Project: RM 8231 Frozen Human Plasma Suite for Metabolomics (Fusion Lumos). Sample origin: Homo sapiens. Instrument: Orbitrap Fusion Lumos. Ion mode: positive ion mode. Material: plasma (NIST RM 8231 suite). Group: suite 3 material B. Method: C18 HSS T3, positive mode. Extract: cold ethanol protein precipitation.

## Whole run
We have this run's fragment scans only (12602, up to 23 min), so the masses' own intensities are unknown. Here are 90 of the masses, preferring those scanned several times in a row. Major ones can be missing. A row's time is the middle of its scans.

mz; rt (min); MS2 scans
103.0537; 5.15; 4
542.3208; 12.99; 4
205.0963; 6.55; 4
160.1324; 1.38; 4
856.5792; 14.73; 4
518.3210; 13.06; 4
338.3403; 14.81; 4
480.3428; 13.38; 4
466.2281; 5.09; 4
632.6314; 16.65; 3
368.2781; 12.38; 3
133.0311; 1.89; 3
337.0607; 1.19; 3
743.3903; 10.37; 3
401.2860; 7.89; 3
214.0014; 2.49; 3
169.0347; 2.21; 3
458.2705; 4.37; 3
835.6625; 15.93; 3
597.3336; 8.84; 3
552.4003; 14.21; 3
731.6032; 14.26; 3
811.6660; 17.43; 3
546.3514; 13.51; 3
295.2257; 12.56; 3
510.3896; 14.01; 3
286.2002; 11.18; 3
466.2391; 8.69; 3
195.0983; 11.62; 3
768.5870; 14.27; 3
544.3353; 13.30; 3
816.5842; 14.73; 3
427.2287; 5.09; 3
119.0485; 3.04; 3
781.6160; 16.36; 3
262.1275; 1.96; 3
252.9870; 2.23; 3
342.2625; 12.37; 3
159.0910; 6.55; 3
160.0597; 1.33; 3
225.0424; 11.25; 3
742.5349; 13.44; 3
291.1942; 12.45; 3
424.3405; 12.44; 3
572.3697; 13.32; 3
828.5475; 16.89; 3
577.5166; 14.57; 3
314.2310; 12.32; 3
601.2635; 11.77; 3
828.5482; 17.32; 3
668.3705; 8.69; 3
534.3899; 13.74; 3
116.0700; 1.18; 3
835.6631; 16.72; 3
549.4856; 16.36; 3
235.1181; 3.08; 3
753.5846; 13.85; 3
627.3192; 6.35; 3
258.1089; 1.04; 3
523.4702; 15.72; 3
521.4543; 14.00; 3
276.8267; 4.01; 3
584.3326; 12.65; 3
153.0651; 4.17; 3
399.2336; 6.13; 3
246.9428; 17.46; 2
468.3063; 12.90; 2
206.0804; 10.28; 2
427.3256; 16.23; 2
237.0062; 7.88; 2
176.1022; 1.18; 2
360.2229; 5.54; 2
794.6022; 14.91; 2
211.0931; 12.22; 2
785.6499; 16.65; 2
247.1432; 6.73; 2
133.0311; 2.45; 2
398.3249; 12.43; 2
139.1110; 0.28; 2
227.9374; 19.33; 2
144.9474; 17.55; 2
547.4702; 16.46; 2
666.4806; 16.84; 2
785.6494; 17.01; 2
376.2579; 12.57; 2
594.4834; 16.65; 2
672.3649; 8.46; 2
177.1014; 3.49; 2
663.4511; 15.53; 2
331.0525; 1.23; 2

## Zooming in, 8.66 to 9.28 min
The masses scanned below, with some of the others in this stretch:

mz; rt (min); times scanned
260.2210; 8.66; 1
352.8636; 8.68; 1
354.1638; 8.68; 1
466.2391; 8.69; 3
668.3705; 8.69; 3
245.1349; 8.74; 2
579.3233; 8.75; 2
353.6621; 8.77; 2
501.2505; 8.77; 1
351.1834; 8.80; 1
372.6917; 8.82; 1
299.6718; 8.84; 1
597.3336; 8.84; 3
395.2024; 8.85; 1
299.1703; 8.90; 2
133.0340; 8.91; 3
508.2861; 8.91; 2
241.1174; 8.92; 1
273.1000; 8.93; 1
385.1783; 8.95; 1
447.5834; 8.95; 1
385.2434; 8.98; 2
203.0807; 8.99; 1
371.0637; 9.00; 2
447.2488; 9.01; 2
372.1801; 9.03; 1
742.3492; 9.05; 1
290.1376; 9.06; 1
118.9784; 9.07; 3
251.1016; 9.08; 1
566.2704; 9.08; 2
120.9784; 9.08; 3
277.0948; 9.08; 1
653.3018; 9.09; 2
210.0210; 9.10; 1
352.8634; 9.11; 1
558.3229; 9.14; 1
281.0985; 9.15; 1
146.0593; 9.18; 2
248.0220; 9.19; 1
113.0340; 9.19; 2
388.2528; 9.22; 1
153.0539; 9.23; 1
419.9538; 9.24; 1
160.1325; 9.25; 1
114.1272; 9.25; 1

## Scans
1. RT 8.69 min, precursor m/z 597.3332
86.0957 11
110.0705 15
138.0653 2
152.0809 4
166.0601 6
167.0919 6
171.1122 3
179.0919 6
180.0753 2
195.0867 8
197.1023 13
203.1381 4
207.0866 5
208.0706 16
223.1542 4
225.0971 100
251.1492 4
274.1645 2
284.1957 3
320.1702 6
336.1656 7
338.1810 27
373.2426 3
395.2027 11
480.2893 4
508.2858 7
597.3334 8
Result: C26H45N8O8+; most likely C26H44N8O8 as [M+H]+. No structure assigned. Estimated probability 0.92. Likely class: Polypeptides.
Peaks: m/z 86.0957 C5H12N+; m/z 110.0705 C5H8N3+; m/z 166.0601 C7H8N3O2+; m/z 167.0919 C7H11N4O+; m/z 179.0919 C8H11N4O+; m/z 195.0867 C8H11N4O2+; m/z 197.1023 C8H13N4O2+; m/z 207.0866 C9H11N4O2+; m/z 208.0706 C9H10N3O3+; m/z 225.0971 C9H13N4O3+; m/z 251.1492 C12H19N4O2+; m/z 320.1702 C15H22N5O3+; m/z 338.1810 C17H26N2O5+•; m/z 597.3334 C26H45N8O8+ precursor

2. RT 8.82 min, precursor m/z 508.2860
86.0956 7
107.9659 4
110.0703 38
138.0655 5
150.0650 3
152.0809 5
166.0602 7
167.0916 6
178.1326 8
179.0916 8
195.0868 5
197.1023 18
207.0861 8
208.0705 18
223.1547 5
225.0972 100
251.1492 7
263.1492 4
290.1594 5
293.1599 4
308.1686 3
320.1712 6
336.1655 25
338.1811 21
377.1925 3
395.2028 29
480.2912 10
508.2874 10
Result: C23H38N7O6+; most likely C23H37N7O6 as [M+H]+. No structure assigned. Estimated probability 0.95.
Peaks: m/z 86.0956 C5H12N+; m/z 110.0703 C5H8N3+; m/z 138.0655 C6H8N3O+; m/z 152.0809 C7H10N3O+; m/z 166.0602 C7H8N3O2+; m/z 167.0916 C7H11N4O+; m/z 178.1326 C10H16N3+; m/z 179.0916 C8H11N4O+; m/z 195.0868 C8H11N4O2+; m/z 197.1023 C8H13N4O2+; m/z 207.0861 C9H11N4O2+; m/z 208.0705 C9H10N3O3+; m/z 225.0972 C9H13N4O3+; m/z 251.1492 C12H19N4O2+; m/z 290.1594 C14H20N5O2+; m/z 336.1655 C17H24N2O5+•; m/z 338.1811 C17H26N2O5+•; m/z 508.2874 C23H38N7O6+ precursor

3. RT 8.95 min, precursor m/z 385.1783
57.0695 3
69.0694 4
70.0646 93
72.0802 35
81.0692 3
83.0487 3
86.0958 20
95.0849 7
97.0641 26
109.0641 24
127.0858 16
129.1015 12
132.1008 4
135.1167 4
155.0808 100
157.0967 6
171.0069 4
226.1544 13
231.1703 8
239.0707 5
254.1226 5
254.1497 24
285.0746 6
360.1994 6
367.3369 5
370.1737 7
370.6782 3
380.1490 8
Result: By mass alone: 155.0808 C7H11N2O2+, 129.1015 C6H13N2O+, 127.0858 C6H11N2O+, 109.0641 C7H9O+, 97.0641 C6H9O+, 95.0849 C7H11+, 86.0958 C5H12N+, 72.0802 C4H10N+, 70.0646 C4H8N+. Possible markers: 86.0958 (leucine or isoleucine immonium), 70.0646 (proline immonium).

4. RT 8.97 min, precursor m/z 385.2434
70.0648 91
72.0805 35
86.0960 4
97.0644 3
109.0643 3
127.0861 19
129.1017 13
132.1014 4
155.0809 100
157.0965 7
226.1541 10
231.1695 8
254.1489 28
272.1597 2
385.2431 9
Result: C18H33N4O5+; most likely C18H32N4O5 as [M+H]+. No structure assigned. Estimated probability 0.99. Likely class: Polypeptides.
Ranked candidates for C18H32N4O5 [M+H]+: CC(C)CC(NC(=O)C(NC(=O)CNC(=O)C1CCCN1)C(C)C)C(=O)O (in silico) (0.10); CCC(C)C(NC(=O)C(NC(=O)CNC(=O)C1CCCN1)C(C)C)C(=O)O (in silico) (0.07); not listed (0.83)
Peaks: m/z 70.0648 C4H8N+; m/z 72.0805 C4H10N+; m/z 86.0960 C5H12N+; m/z 127.0861 C6H11N2O+; m/z 129.1017 C6H13N2O+; m/z 132.1014 C6H14NO2+; m/z 155.0809 C7H11N2O2+; m/z 157.0965 C7H13N2O2+; m/z 226.1541 C11H20N3O2+; m/z 231.1695 C11H23N2O3+; m/z 385.2431 C18H33N4O5+ precursor

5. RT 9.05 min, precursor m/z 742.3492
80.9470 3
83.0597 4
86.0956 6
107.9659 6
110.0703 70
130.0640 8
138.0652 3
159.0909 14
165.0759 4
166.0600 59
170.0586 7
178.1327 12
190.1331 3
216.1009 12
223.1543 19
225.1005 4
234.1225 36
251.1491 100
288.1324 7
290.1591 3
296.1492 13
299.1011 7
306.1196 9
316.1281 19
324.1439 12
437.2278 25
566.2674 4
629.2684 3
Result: C34H48N9O10+; most likely C34H47N9O10 as [M+H]+. No structure assigned. Estimated probability 0.98.
Peaks: m/z 86.0956 C5H12N+; m/z 110.0703 C5H8N3+; m/z 130.0640 C9H8N+; m/z 159.0909 C10H11N2+; m/z 165.0759 C7H9N4O+; m/z 166.0600 C7H8N3O2+; m/z 170.0586 C11H8NO+; m/z 178.1327 C10H16N3+; m/z 216.1009 C13H14NO2+; m/z 223.1543 C11H19N4O+; m/z 234.1225 C12H16N3O2+; m/z 251.1491 C12H19N4O2+; m/z 288.1324 C15H18N3O3+; m/z 296.1492 C16H18N5O+; m/z 316.1281 C17H14N7+; m/z 324.1439 C17H18N5O2+

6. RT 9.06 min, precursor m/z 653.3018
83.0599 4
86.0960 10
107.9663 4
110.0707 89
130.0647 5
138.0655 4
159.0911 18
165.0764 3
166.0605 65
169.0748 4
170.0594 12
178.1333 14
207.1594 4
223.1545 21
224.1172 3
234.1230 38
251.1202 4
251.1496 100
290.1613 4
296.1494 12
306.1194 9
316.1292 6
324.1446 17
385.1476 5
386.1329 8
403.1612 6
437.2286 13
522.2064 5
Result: C31H41N8O8+; most likely C31H40N8O8 as [M+H]+. No structure assigned. Estimated probability 0.91.
Peaks: m/z 86.0960 C5H12N+; m/z 110.0707 C5H8N3+; m/z 130.0647 C9H8N+; m/z 159.0911 C10H11N2+; m/z 166.0605 C7H8N3O2+; m/z 170.0594 C11H8NO+; m/z 178.1333 C10H16N3+; m/z 223.1545 C11H19N4O+; m/z 234.1230 C14H18O3+•; m/z 251.1496 C14H21NO3+•; m/z 296.1494 C18H20N2O2+•; m/z 324.1446 C19H20N2O3+•; m/z 385.1476 C19H21N4O5+; m/z 403.1612 C24H23N2O4+

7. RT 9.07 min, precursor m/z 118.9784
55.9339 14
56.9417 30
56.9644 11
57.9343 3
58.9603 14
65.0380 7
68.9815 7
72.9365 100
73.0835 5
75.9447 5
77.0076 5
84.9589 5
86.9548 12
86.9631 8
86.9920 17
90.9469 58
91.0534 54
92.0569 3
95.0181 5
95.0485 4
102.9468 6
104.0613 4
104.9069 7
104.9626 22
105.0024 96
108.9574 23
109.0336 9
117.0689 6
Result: Reads as iron adduct ion (FeC2H7O2+). Estimated probability 0.97.

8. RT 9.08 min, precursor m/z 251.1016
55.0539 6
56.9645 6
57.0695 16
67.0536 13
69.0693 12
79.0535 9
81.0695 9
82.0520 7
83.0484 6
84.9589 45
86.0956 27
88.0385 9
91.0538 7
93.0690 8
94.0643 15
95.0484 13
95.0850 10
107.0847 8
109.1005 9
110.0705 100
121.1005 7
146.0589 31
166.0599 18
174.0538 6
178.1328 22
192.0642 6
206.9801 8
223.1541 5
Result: The ion is C12H15N2O4+. A better scan would help confirm this. Much of the strong signal is not assigned to this ion.

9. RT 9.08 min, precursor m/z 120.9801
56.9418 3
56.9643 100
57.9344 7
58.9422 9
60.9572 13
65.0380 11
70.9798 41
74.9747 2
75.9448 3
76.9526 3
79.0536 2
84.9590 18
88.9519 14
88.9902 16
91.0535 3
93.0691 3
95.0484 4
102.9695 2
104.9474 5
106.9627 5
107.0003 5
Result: Reads as inorganic or metal-containing ion. Estimated probability 0.80.

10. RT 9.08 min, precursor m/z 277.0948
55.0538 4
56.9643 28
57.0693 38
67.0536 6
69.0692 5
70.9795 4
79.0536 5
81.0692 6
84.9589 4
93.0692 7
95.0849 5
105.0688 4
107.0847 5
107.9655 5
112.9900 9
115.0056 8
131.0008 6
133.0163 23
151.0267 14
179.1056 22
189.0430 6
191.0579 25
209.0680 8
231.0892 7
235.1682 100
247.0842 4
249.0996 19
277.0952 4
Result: Reads as calcium adduct ion (CaC10H21O6+). Estimated probability 0.54.

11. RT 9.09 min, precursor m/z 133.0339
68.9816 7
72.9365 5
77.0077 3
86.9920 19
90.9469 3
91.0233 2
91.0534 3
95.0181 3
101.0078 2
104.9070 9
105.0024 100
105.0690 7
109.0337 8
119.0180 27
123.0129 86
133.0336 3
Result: Reads as magnesium adduct ion (MgC3H9O4+). Estimated probability 0.97.

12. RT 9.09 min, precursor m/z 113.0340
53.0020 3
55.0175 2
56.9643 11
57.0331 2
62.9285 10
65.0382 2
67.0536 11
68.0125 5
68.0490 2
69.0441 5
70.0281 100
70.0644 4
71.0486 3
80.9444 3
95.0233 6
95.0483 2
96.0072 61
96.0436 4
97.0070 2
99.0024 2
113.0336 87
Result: [M+H]+ of C4H4N2O2; best candidate, uncertain: Uracil, O=c1cc[nH]c(=O)[nH]1. Estimated probability 0.61.
Ranked candidates for C4H4N2O2 [M+H]+: Uracil, O=c1cc[nH]c(=O)[nH]1 (0.61); not listed (0.39)
Peaks: m/z 68.0125 C3H2NO+ loss of CH3NO; m/z 69.0441 C3H5N2+ loss of CO2; m/z 70.0281 C3H4NO+ loss of HNCO; m/z 95.0233 C4H3N2O+ loss of H2O; m/z 96.0072 C4H2NO2+ loss of NH3; m/z 113.0336 C4H5N2O2+ precursor

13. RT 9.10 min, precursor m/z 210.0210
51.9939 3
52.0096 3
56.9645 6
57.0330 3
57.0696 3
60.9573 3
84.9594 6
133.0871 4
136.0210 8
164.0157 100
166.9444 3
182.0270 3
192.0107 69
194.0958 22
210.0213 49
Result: C9H8NO3S+; most likely C9H7NO3S as [M+H]+. No structure assigned. Estimated probability 0.95.
Ranked candidates for C9H7NO3S [M+H]+: 2-(2-oxo-1,3-benzothiazol-3-yl)acetic acid, O=C(O)Cn1c(=O)sc2ccccc21 (0.25); not listed (0.75)
Peaks: m/z 136.0210 C7H6NS+ loss of C2H2O3; m/z 164.0157 C8H6NOS+ loss of CH2O2; m/z 192.0107 C9H6NO2S+ loss of H2O; m/z 210.0213 C9H8NO3S+ precursor

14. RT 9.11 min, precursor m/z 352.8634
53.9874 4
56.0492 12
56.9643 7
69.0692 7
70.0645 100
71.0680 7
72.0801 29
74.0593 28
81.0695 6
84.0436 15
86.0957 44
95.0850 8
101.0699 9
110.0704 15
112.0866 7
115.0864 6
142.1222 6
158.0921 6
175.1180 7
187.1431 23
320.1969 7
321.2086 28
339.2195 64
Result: By mass alone: 110.0704 C5H8N3+, 101.0699 C4H9N2O+, 95.0850 C7H11+, 86.0957 C5H12N+, 84.0436 C4H6NO+, 81.0695 C6H9+, 74.0593 C3H8NO+, 72.0801 C4H10N+, 70.0645 C4H8N+, 69.0692 C5H9+, 56.0492 C3H6N+. Possible markers: 86.0957 (leucine or isoleucine immonium), 70.0645 (proline immonium).

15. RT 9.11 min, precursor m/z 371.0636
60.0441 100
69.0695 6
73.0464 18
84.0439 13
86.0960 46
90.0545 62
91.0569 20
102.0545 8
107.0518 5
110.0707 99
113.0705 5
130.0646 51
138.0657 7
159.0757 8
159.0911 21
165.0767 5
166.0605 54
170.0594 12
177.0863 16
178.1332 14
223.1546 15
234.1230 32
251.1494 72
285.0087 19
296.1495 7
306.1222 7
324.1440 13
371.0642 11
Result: Reads as siloxane background ion. A better scan would help confirm this. Estimated probability 0.93.

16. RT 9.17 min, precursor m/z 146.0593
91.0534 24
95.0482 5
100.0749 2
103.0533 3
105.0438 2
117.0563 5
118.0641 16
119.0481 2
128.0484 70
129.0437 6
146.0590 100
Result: The ion is C9H8NO+. Estimated probability 1.00. Likely class: Isoquinolines and derivatives.
Peaks: m/z 91.0534 C7H7+ loss of C2HNO; m/z 103.0533 C8H7+ loss of HNCO; m/z 118.0641 C8H8N+ loss of CO; m/z 128.0484 C9H6N+ loss of H2O; m/z 146.0590 C9H8NO+ precursor

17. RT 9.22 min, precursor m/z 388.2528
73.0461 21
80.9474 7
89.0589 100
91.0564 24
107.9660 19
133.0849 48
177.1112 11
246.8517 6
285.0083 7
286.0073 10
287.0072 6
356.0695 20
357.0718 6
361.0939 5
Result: The ion is C16H38NO9+. Another ion of the same compound would help confirm this. Estimated probability 0.91.
Peaks: m/z 89.0589 C4H9O2+; m/z 133.0849 C6H13O3+; m/z 177.1112 C8H17O4+

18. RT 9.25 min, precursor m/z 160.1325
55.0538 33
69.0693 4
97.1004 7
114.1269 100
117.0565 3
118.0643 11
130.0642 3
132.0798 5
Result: The ion is C8H18NO2+. Estimated probability 1.00. Likely class: Carboxylic acids and derivatives.
Peaks: m/z 55.0538 C4H7+; m/z 97.1004 C7H13+ loss of CH5NO2; m/z 114.1269 C7H16N+ loss of CH2O2

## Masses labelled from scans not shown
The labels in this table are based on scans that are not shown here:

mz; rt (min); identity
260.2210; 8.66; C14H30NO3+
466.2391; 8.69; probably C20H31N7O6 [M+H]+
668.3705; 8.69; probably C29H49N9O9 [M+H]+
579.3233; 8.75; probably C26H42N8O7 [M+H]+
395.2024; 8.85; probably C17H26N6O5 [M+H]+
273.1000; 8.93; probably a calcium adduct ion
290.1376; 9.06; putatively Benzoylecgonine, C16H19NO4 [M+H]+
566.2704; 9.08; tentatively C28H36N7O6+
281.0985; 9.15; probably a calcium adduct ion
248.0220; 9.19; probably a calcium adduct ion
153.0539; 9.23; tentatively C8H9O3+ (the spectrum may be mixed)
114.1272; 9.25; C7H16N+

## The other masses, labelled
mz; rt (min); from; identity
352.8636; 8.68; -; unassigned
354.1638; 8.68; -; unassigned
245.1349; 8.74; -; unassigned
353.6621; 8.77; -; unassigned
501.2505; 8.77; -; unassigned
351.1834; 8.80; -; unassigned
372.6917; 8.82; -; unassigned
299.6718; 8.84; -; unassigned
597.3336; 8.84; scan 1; probably C26H44N8O8 [M+H]+
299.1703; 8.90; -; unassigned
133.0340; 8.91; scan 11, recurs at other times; probably a magnesium adduct ion (perhaps background, or a peak's tail)
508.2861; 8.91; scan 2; probably C23H37N7O6 [M+H]+
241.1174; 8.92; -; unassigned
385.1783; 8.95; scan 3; unassigned
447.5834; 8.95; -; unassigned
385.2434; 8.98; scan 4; probably C18H32N4O5 [M+H]+
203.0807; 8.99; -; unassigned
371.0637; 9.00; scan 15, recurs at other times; probably a siloxane background ion (perhaps background, or a peak's tail)
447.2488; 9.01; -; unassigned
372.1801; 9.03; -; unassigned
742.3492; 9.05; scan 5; probably C34H47N9O10 [M+H]+
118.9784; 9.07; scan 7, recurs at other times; probably an iron adduct ion (perhaps background, or a peak's tail)
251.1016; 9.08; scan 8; probably C12H15N2O4+ (the spectrum may be mixed)
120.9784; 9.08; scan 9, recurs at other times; probably an inorganic or metal-containing ion (perhaps background, or a peak's tail)
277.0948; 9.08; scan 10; probably a calcium adduct ion
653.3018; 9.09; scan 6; probably C31H40N8O8 [M+H]+
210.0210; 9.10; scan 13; probably C9H7NO3S [M+H]+
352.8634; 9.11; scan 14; unassigned
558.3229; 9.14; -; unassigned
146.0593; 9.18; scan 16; C9H8NO+
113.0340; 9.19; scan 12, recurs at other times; tentatively Uracil, C4H4N2O2 [M+H]+ (perhaps background, or a peak's tail)
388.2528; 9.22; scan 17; probably C16H38NO9+
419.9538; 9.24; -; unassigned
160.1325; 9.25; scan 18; C8H18NO2+